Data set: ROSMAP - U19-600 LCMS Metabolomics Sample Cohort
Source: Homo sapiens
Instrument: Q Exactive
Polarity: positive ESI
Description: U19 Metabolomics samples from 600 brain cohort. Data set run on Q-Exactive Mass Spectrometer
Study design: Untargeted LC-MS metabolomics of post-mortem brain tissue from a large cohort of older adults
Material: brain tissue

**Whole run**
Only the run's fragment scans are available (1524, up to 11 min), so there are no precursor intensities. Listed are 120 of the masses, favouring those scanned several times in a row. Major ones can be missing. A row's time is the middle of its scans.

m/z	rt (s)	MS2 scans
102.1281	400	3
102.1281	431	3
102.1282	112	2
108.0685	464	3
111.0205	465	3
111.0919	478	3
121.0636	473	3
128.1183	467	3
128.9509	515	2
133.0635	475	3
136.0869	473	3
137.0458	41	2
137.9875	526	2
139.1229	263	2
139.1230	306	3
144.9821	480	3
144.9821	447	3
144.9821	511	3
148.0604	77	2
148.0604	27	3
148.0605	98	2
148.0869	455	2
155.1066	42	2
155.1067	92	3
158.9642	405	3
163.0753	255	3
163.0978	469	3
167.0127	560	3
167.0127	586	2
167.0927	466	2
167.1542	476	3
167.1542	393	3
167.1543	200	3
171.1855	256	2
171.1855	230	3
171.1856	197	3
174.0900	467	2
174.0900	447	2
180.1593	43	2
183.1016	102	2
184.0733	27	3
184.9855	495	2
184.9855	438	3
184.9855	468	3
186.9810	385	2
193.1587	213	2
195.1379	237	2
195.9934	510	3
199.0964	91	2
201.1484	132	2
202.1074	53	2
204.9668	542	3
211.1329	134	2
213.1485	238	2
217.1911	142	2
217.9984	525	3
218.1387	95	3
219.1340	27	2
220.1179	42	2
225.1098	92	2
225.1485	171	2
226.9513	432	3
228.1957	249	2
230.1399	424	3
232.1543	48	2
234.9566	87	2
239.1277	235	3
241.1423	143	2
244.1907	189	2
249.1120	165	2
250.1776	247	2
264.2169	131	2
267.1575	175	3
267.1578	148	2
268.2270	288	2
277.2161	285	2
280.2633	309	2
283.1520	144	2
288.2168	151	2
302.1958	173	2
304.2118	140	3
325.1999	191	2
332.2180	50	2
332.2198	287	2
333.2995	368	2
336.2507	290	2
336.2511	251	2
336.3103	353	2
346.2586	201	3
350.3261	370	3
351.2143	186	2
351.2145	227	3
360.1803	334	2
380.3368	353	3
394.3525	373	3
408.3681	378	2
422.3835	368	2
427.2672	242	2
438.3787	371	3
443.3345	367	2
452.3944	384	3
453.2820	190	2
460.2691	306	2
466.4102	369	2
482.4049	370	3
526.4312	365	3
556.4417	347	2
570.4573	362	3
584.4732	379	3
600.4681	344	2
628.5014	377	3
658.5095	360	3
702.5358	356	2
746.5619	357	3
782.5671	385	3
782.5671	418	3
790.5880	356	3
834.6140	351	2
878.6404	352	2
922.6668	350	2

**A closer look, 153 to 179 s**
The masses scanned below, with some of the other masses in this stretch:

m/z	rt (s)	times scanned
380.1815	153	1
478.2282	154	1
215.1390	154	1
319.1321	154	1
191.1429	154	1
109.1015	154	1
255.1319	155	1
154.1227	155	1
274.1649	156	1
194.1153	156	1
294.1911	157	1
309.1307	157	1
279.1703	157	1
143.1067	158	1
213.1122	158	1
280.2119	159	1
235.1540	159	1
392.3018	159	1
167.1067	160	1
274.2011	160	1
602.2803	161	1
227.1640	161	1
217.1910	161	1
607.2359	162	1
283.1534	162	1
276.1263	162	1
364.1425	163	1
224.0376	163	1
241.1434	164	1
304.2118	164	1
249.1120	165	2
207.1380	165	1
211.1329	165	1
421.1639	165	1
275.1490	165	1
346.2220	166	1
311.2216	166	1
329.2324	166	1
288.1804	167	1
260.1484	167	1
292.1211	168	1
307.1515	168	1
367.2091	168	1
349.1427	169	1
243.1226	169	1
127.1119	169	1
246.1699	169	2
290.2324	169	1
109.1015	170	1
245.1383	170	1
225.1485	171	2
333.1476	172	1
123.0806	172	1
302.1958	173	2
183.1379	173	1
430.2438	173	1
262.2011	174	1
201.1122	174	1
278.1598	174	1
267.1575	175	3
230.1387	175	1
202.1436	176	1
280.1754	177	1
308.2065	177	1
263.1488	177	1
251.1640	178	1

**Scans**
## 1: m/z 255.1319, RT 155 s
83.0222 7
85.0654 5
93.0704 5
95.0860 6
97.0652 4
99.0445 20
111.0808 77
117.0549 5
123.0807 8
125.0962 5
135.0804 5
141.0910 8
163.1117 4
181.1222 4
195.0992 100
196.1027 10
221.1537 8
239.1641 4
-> By mass alone: 141.0910 C8H13O2+, 117.0549 C5H9O3+, 111.0808 C7H11O+, 99.0445 C5H7O2+, 95.0860 C7H11+, 85.0654 C5H9O+.

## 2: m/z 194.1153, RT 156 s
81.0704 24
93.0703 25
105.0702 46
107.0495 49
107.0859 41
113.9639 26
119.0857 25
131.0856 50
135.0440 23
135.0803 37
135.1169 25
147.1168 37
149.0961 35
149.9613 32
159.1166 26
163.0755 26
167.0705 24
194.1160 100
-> By mass alone: 81.0704 C6H9+.

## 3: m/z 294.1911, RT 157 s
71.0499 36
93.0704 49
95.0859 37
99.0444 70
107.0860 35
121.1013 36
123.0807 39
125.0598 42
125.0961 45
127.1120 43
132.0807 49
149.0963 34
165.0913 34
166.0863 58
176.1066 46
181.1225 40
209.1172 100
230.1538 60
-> Ion formula probably C13H28NO6+. This scan alone may not settle the call. (p = 0.81).
Peak formulas, by exact mass:
209.1172: C12H17O3+
181.1225: C11H17O2+
176.1066: C11H14NO+
165.0913: C10H13O2+
149.0963: C10H13O+
127.1120: C8H15O+ (C5H13NO5 lost)
125.0961: C8H13O+
125.0598: C7H9O2+
123.0807: C8H11O+
121.1013: C9H13+
107.0860: C8H11+
99.0444: C5H7O2+
95.0859: C7H11+
93.0704: C7H9+
71.0499: C4H7O+

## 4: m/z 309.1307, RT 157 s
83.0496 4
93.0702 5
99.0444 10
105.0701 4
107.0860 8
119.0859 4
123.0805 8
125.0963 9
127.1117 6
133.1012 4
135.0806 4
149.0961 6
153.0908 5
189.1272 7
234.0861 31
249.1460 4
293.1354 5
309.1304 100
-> Ion formula probably C14H22NaO6+. (p = 0.55).
Peak formulas, by exact mass:
309.1304: C14H22NaO6+ precursor
234.0861: C11H15NaO4+•
189.1272: C13H17O+
153.0908: C9H13O2+ (C5H9NaO4 lost)
149.0961: C10H13O+ (C4H9NaO5 lost)
135.0806: C9H11O+ (C5H11NaO5 lost)
133.1012: C10H13+ (C4H9NaO6 lost)
127.1117: C8H15O+ (C6H7NaO5 lost)
125.0963: C8H13O+ (C6H9NaO5 lost)
123.0805: C8H11O+ (C6H11NaO5 lost)
119.0859: C9H11+ (C5H11NaO6 lost)
107.0860: C8H11+
105.0701: C8H9+
99.0444: C5H7O2+
93.0702: C7H9+
83.0496: C5H7O+

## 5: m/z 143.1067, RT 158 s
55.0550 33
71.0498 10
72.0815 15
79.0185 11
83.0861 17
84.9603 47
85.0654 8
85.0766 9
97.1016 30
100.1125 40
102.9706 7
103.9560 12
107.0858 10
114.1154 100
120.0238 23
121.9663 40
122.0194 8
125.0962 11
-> Composition C8H15O2+; not identified further. May be an in-source fragment. Much of the strong signal is not assigned to this ion.

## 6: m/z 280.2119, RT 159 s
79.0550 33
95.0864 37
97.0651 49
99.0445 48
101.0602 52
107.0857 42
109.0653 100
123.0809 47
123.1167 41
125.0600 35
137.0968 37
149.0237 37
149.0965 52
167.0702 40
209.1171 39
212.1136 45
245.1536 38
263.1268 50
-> Ion formula probably C13H30NO5+. Another ion of the same compound would help confirm this. (p = 0.89).
Peak formulas, by exact mass:
149.0965: C10H13O+
137.0968: C9H13O+
125.0600: C7H9O2+
123.1167: C9H15+
123.0809: C8H11O+
109.0653: C7H9O+
107.0857: C8H11+
101.0602: C5H9O2+
99.0445: C5H7O2+
97.0651: C6H9O+
95.0864: C7H11+
79.0550: C6H7+

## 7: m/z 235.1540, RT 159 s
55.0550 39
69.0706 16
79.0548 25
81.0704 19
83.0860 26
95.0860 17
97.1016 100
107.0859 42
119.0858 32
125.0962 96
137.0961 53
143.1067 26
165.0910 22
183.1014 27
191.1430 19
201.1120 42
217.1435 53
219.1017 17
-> Tentatively the lipid MG 8:0;O (C11H22O5, [M+H]+). (p = 0.80).
Peak formulas, by exact mass:
217.1435: C11H21O4+ (H2O lost)
201.1120: C10H17O4+
183.1014: C10H15O3+
165.0910: C10H13O2+
143.1067: C8H15O2+ (C3H8O3 lost)
137.0961: C9H13O+
125.0962: C8H13O+
119.0858: C9H11+
107.0859: C8H11+
97.1016: C7H13+ (C4H10O5 lost)
95.0860: C7H11+
83.0860: C6H11+ (C5H12O5 lost)
81.0704: C6H9+
79.0548: C6H7+
69.0706: C5H9+ (C6H14O5 lost)
55.0550: C4H7+ (C7H16O5 lost)

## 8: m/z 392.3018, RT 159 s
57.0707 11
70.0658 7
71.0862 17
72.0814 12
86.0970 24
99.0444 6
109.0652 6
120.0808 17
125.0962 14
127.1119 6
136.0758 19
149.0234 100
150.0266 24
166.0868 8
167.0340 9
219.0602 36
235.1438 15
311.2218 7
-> By mass alone: 166.0868 C9H12NO2+, 149.0234 C8H5O3+, 136.0758 C8H10NO+, 127.1119 C8H15O+, 125.0962 C8H13O+, 120.0808 C8H10N+, 109.0652 C7H9O+, 99.0444 C5H7O2+, 86.0970 C5H12N+.

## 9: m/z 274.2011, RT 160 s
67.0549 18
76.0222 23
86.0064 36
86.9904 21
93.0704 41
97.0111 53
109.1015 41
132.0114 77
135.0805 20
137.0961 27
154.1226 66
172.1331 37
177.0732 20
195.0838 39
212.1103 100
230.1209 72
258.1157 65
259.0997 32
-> Ion formula probably C14H28NO4+. This scan alone may not settle the call. Much of the strong signal is not assigned to this ion.

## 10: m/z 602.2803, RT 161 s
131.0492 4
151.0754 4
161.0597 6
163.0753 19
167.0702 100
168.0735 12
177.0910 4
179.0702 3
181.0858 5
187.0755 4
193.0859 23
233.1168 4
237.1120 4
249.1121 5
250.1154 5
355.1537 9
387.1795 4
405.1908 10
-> [M+NH4]+ of C28H40O13; a weak lead is COc1cc(CC(CO)C(COC2OC(CO)C(O)C(O)C2O)Cc2cc(OC)c(O)c(OC)c2)cc(OC)c1O or something close to it. (p = 0.51). Likely class: Lignan glycosides.
Structure candidates for C28H40O13 [M+NH4]+, most likely first:
COc1cc(CC(CO)C(COC2OC(CO)C(O)C(O)C2O)Cc2cc(OC)c(O)c(OC)c2)cc(OC)c1O, p=0.23
COCC(Cc1cc(OC)c(O)c(OC)c1)C(COC1OC(CO)C(O)C(O)C1O)Cc1cc(O)c(O)c(OC)c1, p=0.04
COc1cc(CC(CO)C(CO)Cc2cc(OC)c(OC3OC(CO)C(O)C(O)C3O)c(OC)c2)cc(OC)c1O, p=0.03
other, p=0.70
Peak formulas, by exact mass:
405.1908: C22H29O7+ (C6H15NO6 lost)
249.1121: C14H17O4+
233.1168: C14H17O3+
193.0859: C11H13O3+
181.0858: C10H13O3+
167.0702: C9H11O3+
163.0753: C10H11O2+
161.0597: C10H9O2+
151.0754: C9H11O2+
131.0492: C9H7O+

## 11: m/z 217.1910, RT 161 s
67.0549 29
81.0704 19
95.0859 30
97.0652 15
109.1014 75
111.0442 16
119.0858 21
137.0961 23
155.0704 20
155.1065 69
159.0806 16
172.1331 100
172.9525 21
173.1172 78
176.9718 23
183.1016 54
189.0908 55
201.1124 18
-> Possibly a dimer of the ion at 109.1014. Neutral losses: C2H7N to 172.1331. By mass alone: 172.1331 C9H18NO2+, 109.1014 C8H13+.

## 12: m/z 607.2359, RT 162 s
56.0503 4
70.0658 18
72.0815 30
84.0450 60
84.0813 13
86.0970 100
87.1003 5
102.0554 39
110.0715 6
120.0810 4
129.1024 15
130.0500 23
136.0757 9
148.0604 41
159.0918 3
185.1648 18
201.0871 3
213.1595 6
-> Comes out with scan 10, and together they fit one molecule, C28H40O13, as [M+NH4]+ there and [M+Na]+ here. From this scan alone: By mass alone: 136.0757 C8H10NO+, 130.0500 C5H8NO3+, 129.1024 C6H13N2O+, 110.0715 C5H8N3+, 102.0554 C4H8NO2+, 86.0970 C5H12N+, 84.0813 C5H10N+, 84.0450 C4H6NO+.

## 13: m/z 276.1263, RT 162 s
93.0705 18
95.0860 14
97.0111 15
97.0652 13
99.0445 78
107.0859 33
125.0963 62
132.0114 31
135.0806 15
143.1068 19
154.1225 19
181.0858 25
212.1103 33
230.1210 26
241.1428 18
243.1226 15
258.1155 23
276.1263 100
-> Tentatively 2-(7-carboxyheptyl)-1,3-thiazolidine-4-carboxylic acid, O=C(O)CCCCCCCC1NC(C(=O)O)CS1 (C12H21NO4S, [M+H]+). (p = 0.55). Likely class: Carboxylic acids and derivatives.
Structure candidates for C12H21NO4S [M+H]+, most likely first:
2-(7-carboxyheptyl)-1,3-thiazolidine-4-carboxylic acid, O=C(O)CCCCCCCC1NC(C(=O)O)CS1, p=0.55
other, p=0.45
Peak formulas, by exact mass:
276.1263: C12H22NO4S+ precursor
258.1155: C12H20NO3S+ (H2O lost)
230.1210: C11H20NO2S+ (CH2O2 lost)
212.1103: C11H18NOS+ (CH2O2 + H2O lost)
181.0858: C10H13O3+
154.1225: C9H16NO+ (C3H6O3S lost)
143.1068: C8H15O2+ (C4H7NO2S lost)
135.0806: C9H11O+
132.0114: C4H6NO2S+ (C8H16O2 lost)
125.0963: C8H13O+ (C4H9NO3S lost)
107.0859: C8H11+ (C4H11NO4S lost)
99.0445: C5H7O2+ (C7H15NO2S lost)
97.0652: C6H9O+ (C6H13NO3S lost)
97.0111: C5H5S+ (C7H17NO4 lost)
95.0860: C7H11+ (C5H11NO4S lost)
93.0705: C7H9+ (C5H13NO4S lost)

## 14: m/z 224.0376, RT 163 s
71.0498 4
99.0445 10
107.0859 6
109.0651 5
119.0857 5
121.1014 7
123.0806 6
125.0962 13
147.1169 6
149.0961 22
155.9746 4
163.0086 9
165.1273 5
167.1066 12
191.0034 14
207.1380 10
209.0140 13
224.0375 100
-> Composition C10H10NO3S+; not identified further. This scan alone may not settle the call.

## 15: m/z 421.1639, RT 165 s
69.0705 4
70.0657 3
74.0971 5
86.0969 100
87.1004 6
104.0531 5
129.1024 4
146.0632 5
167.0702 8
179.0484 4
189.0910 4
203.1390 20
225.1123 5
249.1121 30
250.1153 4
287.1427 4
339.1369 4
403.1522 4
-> By mass alone: 86.0969 C5H12N+, 74.0971 C4H12N+. Ranked ion formulas (unconfirmed): C17H29N2O8S+ 0.39.

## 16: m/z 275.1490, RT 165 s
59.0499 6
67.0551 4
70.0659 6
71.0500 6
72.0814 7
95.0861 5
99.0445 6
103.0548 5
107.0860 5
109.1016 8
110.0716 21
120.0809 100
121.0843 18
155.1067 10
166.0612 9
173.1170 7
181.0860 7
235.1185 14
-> By mass alone: 166.0612 C7H8N3O2+, 155.1067 C9H15O2+, 120.0809 C8H10N+, 110.0716 C5H8N3+, 109.1016 C8H13+, 107.0860 C8H11+, 103.0548 C8H7+, 99.0445 C5H7O2+, 72.0814 C4H10N+.

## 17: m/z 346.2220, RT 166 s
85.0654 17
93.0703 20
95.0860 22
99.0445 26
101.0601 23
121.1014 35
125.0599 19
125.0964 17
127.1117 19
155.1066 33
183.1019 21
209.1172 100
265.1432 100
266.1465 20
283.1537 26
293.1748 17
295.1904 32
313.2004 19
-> C17H32NO6+; most likely C17H28O6 as [M+NH4]+. No structure assigned. (p = 0.80).
Peak formulas, by exact mass:
293.1748: C17H25O4+ (2 H2O + NH3 lost)
283.1537: C15H23O5+
265.1432: C15H21O4+
183.1019: C10H15O3+ (C7H17NO3 lost)
155.1066: C9H15O2+ (C8H17NO4 lost)
127.1117: C8H15O+
125.0964: C8H13O+
125.0599: C7H9O2+
121.1014: C9H13+
101.0601: C5H9O2+
99.0445: C5H7O2+
95.0860: C7H11+
93.0703: C7H9+
85.0654: C5H9O+

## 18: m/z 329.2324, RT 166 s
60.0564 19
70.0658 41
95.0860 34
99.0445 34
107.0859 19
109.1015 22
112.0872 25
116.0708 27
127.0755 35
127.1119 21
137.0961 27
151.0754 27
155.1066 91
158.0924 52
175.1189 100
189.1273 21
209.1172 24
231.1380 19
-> By mass alone: 155.1066 C9H15O2+, 137.0961 C9H13O+, 127.1119 C8H15O+, 127.0755 C7H11O2+, 116.0708 C5H10NO2+, 112.0872 C5H10N3+, 109.1015 C8H13+, 107.0859 C8H11+, 99.0445 C5H7O2+, 95.0860 C7H11+.

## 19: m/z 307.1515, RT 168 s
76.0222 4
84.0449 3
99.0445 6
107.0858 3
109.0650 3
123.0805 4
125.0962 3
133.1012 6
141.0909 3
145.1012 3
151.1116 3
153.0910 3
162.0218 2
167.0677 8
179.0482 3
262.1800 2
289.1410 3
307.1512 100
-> Ion formula probably C15H24NaO5+. This scan alone may not settle the call. (p = 0.83).
Peak formulas, by exact mass:
307.1512: C15H24NaO5+ precursor
289.1410: C15H22NaO4+ (H2O lost)
167.0677: C7H12NaO3+ (C8H12O2 lost)
153.0910: C9H13O2+ (C6H11NaO3 lost)
151.1116: C10H15O+ (C5H9NaO4 lost)
145.1012: C11H13+
141.0909: C8H13O2+ (C7H11NaO3 lost)
133.1012: C10H13+ (C5H11NaO5 lost)
125.0962: C8H13O+ (C7H11NaO4 lost)
123.0805: C8H11O+ (C7H13NaO4 lost)
109.0650: C7H9O+ (C8H15NaO4 lost)
107.0858: C8H11+
99.0445: C5H7O2+

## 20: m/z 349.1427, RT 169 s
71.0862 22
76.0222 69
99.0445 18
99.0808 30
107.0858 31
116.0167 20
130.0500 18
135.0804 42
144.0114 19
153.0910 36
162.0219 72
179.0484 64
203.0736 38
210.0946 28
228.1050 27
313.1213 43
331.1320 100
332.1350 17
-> C14H25N2O6S+; most likely C14H24N2O6S as [M+H]+. No structure assigned. (p = 0.90). Likely class: Carboxylic acids and derivatives.
Structure candidates for C14H24N2O6S [M+H]+, most likely first:
CCCCCC(=O)C(CC(=O)O)SCC(N)C(=O)NCC(=O)O (in silico), p=0.10
other, p=0.90
Peak formulas, by exact mass:
228.1050: C11H18NO2S+ (C3H7NO4 lost)
210.0946: C11H16NOS+ (C3H9NO5 lost)
203.0736: C9H15O3S+ (C5H10N2O3 lost)
179.0484: C5H11N2O3S+ (C9H14O3 lost)
162.0219: C5H8NO3S+ (C9H17NO3 lost)
153.0910: C9H13O2+ (C5H12N2O4S lost)
144.0114: C5H6NO2S+
135.0804: C9H11O+
130.0500: C5H8NO3+
116.0167: C4H6NOS+
107.0858: C8H11+
99.0808: C6H11O+
99.0445: C5H7O2+
76.0222: C2H6NS+
71.0862: C5H11+

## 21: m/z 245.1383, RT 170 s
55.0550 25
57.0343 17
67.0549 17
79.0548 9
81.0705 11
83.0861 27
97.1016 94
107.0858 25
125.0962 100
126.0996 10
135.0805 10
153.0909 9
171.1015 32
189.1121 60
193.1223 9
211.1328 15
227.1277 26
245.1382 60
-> Composition C12H21O5+; not identified further. (p = 0.99).
Peak formulas, by exact mass:
245.1382: C12H21O5+ precursor
227.1277: C12H19O4+ (H2O lost)
189.1121: C9H17O4+ (C3H4O lost)
171.1015: C9H15O3+ (C3H6O2 lost)
153.0909: C9H13O2+ (C3H8O3 lost)
135.0805: C9H11O+
125.0962: C8H13O+ (C4H8O4 lost)
107.0858: C8H11+ (C4H10O5 lost)
97.1016: C7H13+ (C5H8O5 lost)
83.0861: C6H11+ (C6H10O5 lost)
81.0705: C6H9+ (C6H12O5 lost)
79.0548: C6H7+ (C6H14O5 lost)
67.0549: C5H7+ (C7H14O5 lost)
57.0343: C3H5O+ (C9H16O4 lost)
55.0550: C4H7+ (C8H14O5 lost)

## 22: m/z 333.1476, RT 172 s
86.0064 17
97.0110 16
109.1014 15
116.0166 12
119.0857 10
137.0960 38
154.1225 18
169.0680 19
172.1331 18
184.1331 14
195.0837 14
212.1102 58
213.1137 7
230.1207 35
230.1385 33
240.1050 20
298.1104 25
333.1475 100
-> C14H25N2O5S+; most likely C14H24N2O5S as [M+H]+. No structure assigned. (p = 0.91). Likely class: Carboxylic acids and derivatives.
Structure candidates for C14H24N2O5S [M+H]+, most likely first:
O=C(O)CCCCCCCC1NC(C(=O)NCC(=O)O)CS1 (in silico), p=0.17
other, p=0.83
Peak formulas, by exact mass:
333.1475: C14H25N2O5S+ precursor
240.1050: C12H18NO2S+ (C2H7NO3 lost)
230.1385: C11H20NO4+ (C3H5NOS lost)
230.1207: C11H20NO2S+ (C3H5NO3 lost)
212.1102: C11H18NOS+ (C3H7NO4 lost)
195.0837: C11H15OS+ (C3H10N2O4 lost)
184.1331: C10H18NO2+ (C4H7NO3S lost)
172.1331: C9H18NO2+ (C5H7NO3S lost)
169.0680: C9H13OS+ (C5H12N2O4 lost)
154.1225: C9H16NO+ (C5H9NO4S lost)
137.0960: C9H13O+ (C5H12N2O4S lost)
119.0857: C9H11+
116.0166: C4H6NOS+
109.1014: C8H13+
97.0110: C5H5S+
86.0064: C3H4NS+

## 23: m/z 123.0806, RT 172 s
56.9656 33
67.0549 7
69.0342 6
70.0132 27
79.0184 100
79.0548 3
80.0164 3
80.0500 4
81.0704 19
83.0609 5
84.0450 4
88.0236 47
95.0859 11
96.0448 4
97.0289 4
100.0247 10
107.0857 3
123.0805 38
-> C8H11O+; most likely C8H10O as [M+H]+. No structure assigned. (p = 0.98).
Peak formulas, by exact mass:
123.0805: C8H11O+ precursor
95.0859: C7H11+ (CO lost)
81.0704: C6H9+ (C2H2O lost)
79.0184: C5H3O+ (C3H8 lost)
69.0342: C4H5O+ (C4H6 lost)
67.0549: C5H7+ (C3H4O lost)

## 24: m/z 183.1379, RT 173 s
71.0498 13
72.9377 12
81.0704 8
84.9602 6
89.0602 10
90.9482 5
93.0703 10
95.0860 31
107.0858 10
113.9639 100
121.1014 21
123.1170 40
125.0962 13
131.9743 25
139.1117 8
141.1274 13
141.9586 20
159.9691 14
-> C11H19O2+; most likely C11H18O2 as [M+H]+. No structure assigned. Much of the strong signal is not assigned to this ion.

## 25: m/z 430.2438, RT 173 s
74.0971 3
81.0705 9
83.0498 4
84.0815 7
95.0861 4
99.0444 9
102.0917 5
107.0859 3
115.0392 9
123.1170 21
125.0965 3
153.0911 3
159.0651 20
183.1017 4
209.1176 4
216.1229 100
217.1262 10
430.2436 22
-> Likely COC(=O)CCC(=O)OCCN1C(C)(C)CC(OC(=O)CCC(=O)OC)CC1(C)C (C21H35NO8, [M+H]+). (p = 0.75).
Structure candidates for C21H35NO8 [M+H]+, most likely first:
COC(=O)CCC(=O)OCCN1C(C)(C)CC(OC(=O)CCC(=O)OC)CC1(C)C, p=0.75
other, p=0.25
Peak formulas, by exact mass:
430.2436: C21H36NO8+ precursor
216.1229: C10H18NO4+
159.0651: C7H11O4+
123.1170: C9H15+
115.0392: C5H7O3+
102.0917: C5H12NO+
99.0444: C5H7O2+
84.0815: C5H10N+ tetrahydropyridinium (piperidine type)
81.0705: C6H9+

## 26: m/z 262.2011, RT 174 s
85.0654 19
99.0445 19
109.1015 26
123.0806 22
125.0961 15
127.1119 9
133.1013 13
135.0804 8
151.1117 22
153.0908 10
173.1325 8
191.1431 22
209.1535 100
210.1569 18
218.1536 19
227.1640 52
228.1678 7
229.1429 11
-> C13H28NO4+; most likely C13H24O4 as [M+NH4]+. No structure assigned. (p = 0.96).
Structure candidates for C13H24O4 [M+NH4]+, most likely first:
CC(=O)CCC(O)C1(C)CCC(C(C)(C)O)O1, p=0.11
other, p=0.89
Peak formulas, by exact mass:
227.1640: C13H23O3+ (H2O + NH3 lost)
209.1535: C13H21O2+ (2 H2O + NH3 lost)
191.1431: C13H19O+
173.1325: C13H17+
151.1117: C10H15O+
135.0804: C9H11O+
133.1013: C10H13+
127.1119: C8H15O+ (C5H13NO3 lost)
125.0961: C8H13O+
123.0806: C8H11O+
109.1015: C8H13+
99.0445: C5H7O2+
85.0654: C5H9O+ (C8H19NO3 lost)

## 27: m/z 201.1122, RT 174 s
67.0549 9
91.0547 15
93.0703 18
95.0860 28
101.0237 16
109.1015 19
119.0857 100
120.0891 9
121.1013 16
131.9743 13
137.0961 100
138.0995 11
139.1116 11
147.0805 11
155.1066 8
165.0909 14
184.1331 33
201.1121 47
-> C10H17O4+; most likely C10H16O4 as [M+H]+. No structure assigned. (p = 0.83).
Peak formulas, by exact mass:
201.1121: C10H17O4+ precursor
165.0909: C10H13O2+ (2 H2O lost)
155.1066: C9H15O2+ (CH2O2 lost)
147.0805: C10H11O+ (3 H2O lost)
139.1116: C9H15O+ (CH2O3 lost)
137.0961: C9H13O+ (CH2O2 + H2O lost)
121.1013: C9H13+ (CH4O4 lost)
119.0857: C9H11+
109.1015: C8H13+ (C2H4O4 lost)
101.0237: C4H5O3+ (C6H12O lost)
95.0860: C7H11+ (C3H6O4 lost)
93.0703: C7H9+ (C3H8O4 lost)
91.0547: C7H7+
67.0549: C5H7+ (C5H10O4 lost)

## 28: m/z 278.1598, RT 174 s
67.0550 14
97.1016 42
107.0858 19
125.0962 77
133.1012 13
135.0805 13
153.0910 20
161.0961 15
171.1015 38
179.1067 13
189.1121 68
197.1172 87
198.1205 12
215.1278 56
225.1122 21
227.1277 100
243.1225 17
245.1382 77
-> Ion formula probably C12H24NO6+. (p = 0.70).
Peak formulas, by exact mass:
243.1225: C12H19O5+ (H2O + NH3 lost)
225.1122: C12H17O4+ (2 H2O + NH3 lost)
215.1278: C11H19O4+ (CH5NO2 lost)
197.1172: C11H17O3+
189.1121: C9H17O4+ (C3H7NO2 lost)
179.1067: C11H15O2+
171.1015: C9H15O3+ (C3H9NO3 lost)
161.0961: C11H13O+
153.0910: C9H13O2+
135.0805: C9H11O+
133.1012: C10H13+
125.0962: C8H13O+ (C4H11NO5 lost)
107.0858: C8H11+
97.1016: C7H13+ (C5H11NO6 lost)
67.0550: C5H7+

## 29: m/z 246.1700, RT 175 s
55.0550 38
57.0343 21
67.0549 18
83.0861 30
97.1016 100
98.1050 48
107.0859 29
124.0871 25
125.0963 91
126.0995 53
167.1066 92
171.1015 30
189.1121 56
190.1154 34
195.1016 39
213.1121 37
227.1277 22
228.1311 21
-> C12H24NO4+; most likely C12H20O4 as [M+NH4]+. No structure assigned. (p = 0.91).
Peak formulas, by exact mass:
189.1121: C9H17O4+ (C3H7N lost)
171.1015: C9H15O3+ (C3H9NO lost)
167.1066: C10H15O2+
125.0963: C8H13O+ (C4H11NO3 lost)
107.0859: C8H11+
97.1016: C7H13+ (C5H11NO4 lost)
83.0861: C6H11+ (C6H13NO4 lost)
67.0549: C5H7+ (C7H17NO4 lost)
57.0343: C3H5O+ (C9H19NO3 lost)
55.0550: C4H7+ (C8H17NO4 lost)

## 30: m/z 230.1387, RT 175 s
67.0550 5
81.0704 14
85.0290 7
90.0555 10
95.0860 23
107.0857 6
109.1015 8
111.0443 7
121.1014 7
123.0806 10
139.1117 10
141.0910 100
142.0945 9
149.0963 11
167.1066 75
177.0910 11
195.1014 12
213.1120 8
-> Composition C11H20NO4+; not identified further. (p = 0.99).
Peak formulas, by exact mass:
213.1120: C11H17O4+ (NH3 lost)
195.1014: C11H15O3+ (H2O + NH3 lost)
177.0910: C11H13O2+ (2 H2O + NH3 lost)
167.1066: C10H15O2+ (CH5NO2 lost)
149.0963: C10H13O+
141.0910: C8H13O2+ (C3H7NO2 lost)
139.1117: C9H15O+ (C2H5NO3 lost)
123.0806: C8H11O+ (C3H9NO3 lost)
121.1014: C9H13+ (C2H7NO4 lost)
111.0443: C6H7O2+ (C5H13NO2 lost)
109.1015: C8H13+ (C3H7NO4 lost)
107.0857: C8H11+ (C3H9NO4 lost)
95.0860: C7H11+ (C4H9NO4 lost)
90.0555: C3H8NO2+ (C8H12O2 lost)
85.0290: C4H5O2+ (C7H15NO2 lost)
81.0704: C6H9+ (C5H11NO4 lost)
67.0550: C5H7+ (C6H13NO4 lost)

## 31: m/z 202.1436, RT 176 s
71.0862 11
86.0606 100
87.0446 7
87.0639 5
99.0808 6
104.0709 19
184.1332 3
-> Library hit: GABA-C6:0; C10H19NO3; [M+H]+; CCCCCC(=O)NCCCC(=O)O.
Peak formulas, by exact mass:
104.0709: C4H10NO2+ (C6H10O lost)
99.0808: C6H11O+ (C4H9NO2 lost)
87.0446: C4H7O2+ (C6H13NO lost)
86.0606: C4H8NO+ (C6H12O2 lost)

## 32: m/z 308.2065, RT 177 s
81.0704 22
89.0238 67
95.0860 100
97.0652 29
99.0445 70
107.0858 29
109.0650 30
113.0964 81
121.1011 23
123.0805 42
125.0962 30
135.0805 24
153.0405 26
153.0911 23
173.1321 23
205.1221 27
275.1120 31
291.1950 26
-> C14H30NO6+; most likely C14H26O6 as [M+NH4]+. No structure assigned. (p = 0.80).
Peak formulas, by exact mass:
205.1221: C13H17O2+
173.1321: C13H17+
153.0911: C9H13O2+
153.0405: C4H9O6+ (C10H21N lost)
135.0805: C9H11O+
125.0962: C8H13O+
123.0805: C8H11O+
121.1011: C9H13+
113.0964: C7H13O+ (C7H17NO5 lost)
109.0650: C7H9O+
107.0858: C8H11+
99.0445: C5H7O2+
97.0652: C6H9O+
95.0860: C7H11+
89.0238: C3H5O3+
81.0704: C6H9+

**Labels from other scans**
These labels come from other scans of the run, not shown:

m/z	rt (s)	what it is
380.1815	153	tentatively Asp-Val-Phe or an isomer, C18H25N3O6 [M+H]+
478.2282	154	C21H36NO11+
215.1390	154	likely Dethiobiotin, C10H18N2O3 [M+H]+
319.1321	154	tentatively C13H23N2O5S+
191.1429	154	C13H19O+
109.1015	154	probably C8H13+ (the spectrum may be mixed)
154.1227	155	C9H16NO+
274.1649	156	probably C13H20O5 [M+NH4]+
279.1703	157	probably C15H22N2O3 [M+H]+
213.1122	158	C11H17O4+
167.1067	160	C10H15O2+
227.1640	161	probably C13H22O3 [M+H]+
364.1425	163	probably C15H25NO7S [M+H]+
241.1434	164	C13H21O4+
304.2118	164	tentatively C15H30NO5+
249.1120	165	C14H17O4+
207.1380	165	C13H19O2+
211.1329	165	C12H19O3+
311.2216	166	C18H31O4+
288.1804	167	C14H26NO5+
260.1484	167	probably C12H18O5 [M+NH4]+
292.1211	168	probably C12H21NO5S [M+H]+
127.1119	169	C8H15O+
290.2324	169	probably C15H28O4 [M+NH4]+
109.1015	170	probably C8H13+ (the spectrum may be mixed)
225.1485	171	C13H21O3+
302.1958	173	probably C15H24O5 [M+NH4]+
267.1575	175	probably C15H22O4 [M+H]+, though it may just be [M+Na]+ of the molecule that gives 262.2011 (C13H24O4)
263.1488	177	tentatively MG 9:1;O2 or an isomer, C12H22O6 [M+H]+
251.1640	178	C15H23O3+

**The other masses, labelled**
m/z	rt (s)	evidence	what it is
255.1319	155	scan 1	unknown
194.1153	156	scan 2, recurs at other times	unknown (perhaps background, or a peak's tail)
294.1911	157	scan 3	tentatively C13H28NO6+
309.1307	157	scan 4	tentatively C14H22NaO6+
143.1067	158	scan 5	probably C8H15O2+ (the spectrum may be mixed)
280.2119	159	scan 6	tentatively C13H30NO5+
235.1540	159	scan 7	tentatively MG 8:0;O, C11H22O5 [M+H]+
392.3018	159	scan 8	unknown
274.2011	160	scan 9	tentatively C14H28NO4+ (the spectrum may be mixed)
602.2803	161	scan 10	tentatively COc1cc(CC(CO)C(COC2OC(CO)C(O)C(O)C2O)Cc2cc(OC)c(O)c(OC)c2)cc(OC)c1O or an isomer, C28H40O13 [M+NH4]+
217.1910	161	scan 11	unknown
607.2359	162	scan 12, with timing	probably [M+Na]+ of the molecule that gives 602.2803 (C28H40O13)
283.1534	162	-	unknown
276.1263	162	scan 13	tentatively 2-(7-carboxyheptyl)-1,3-thiazolidine-4-carboxylic acid, C12H21NO4S [M+H]+
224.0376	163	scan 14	probably C10H10NO3S+
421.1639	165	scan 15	unknown
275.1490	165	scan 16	unknown
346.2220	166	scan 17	probably C17H28O6 [M+NH4]+
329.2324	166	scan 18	unknown
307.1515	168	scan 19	tentatively C15H24NaO5+
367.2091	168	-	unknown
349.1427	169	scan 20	probably C14H24N2O6S [M+H]+
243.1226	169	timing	probably [M+H]+ of the molecule that gives 260.1484 (C12H18O5)
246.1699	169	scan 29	probably C12H20O4 [M+NH4]+
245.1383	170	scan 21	C12H21O5+
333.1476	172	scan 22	probably C14H24N2O5S [M+H]+
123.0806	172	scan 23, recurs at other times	probably C8H10O [M+H]+ (perhaps background, or a peak's tail)
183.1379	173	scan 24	probably C11H18O2 [M+H]+ (the spectrum may be mixed)
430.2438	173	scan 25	likely COC(=O)CCC(=O)OCCN1C(C)(C)CC(OC(=O)CCC(=O)OC)CC1(C)C, C21H35NO8 [M+H]+, usually a lab contaminant
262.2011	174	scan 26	probably C13H24O4 [M+NH4]+
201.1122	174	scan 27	probably C10H16O4 [M+H]+
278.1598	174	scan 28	tentatively C12H24NO6+
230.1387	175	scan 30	C11H20NO4+
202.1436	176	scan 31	putatively GABA-C6:0, C10H19NO3 [M+H]+
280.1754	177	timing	probably [M+NH4]+ of the molecule that gives 263.1488 (tentatively MG 9:1;O2 or an isomer)
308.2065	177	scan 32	probably C14H26O6 [M+NH4]+

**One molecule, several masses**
- At 161 s, 2 masses probably come from one molecule, tentatively COc1cc(CC(CO)C(COC2OC(CO)C(O)C(O)C2O)Cc2cc(OC)c(O)c(OC)c2)cc(OC)c1O or an isomer (C28H40O13): 602.2803 [M+NH4]+ and 607.2359 [M+Na]+.
- At 167 s, 2 masses probably come from one molecule, C12H18O5: 260.1484 [M+NH4]+ and 243.1226 [M+H]+.
- At 177 s, 2 masses probably come from one molecule, tentatively MG 9:1;O2 or an isomer (C12H22O6): 263.1488 [M+H]+ and 280.1754 [M+NH4]+.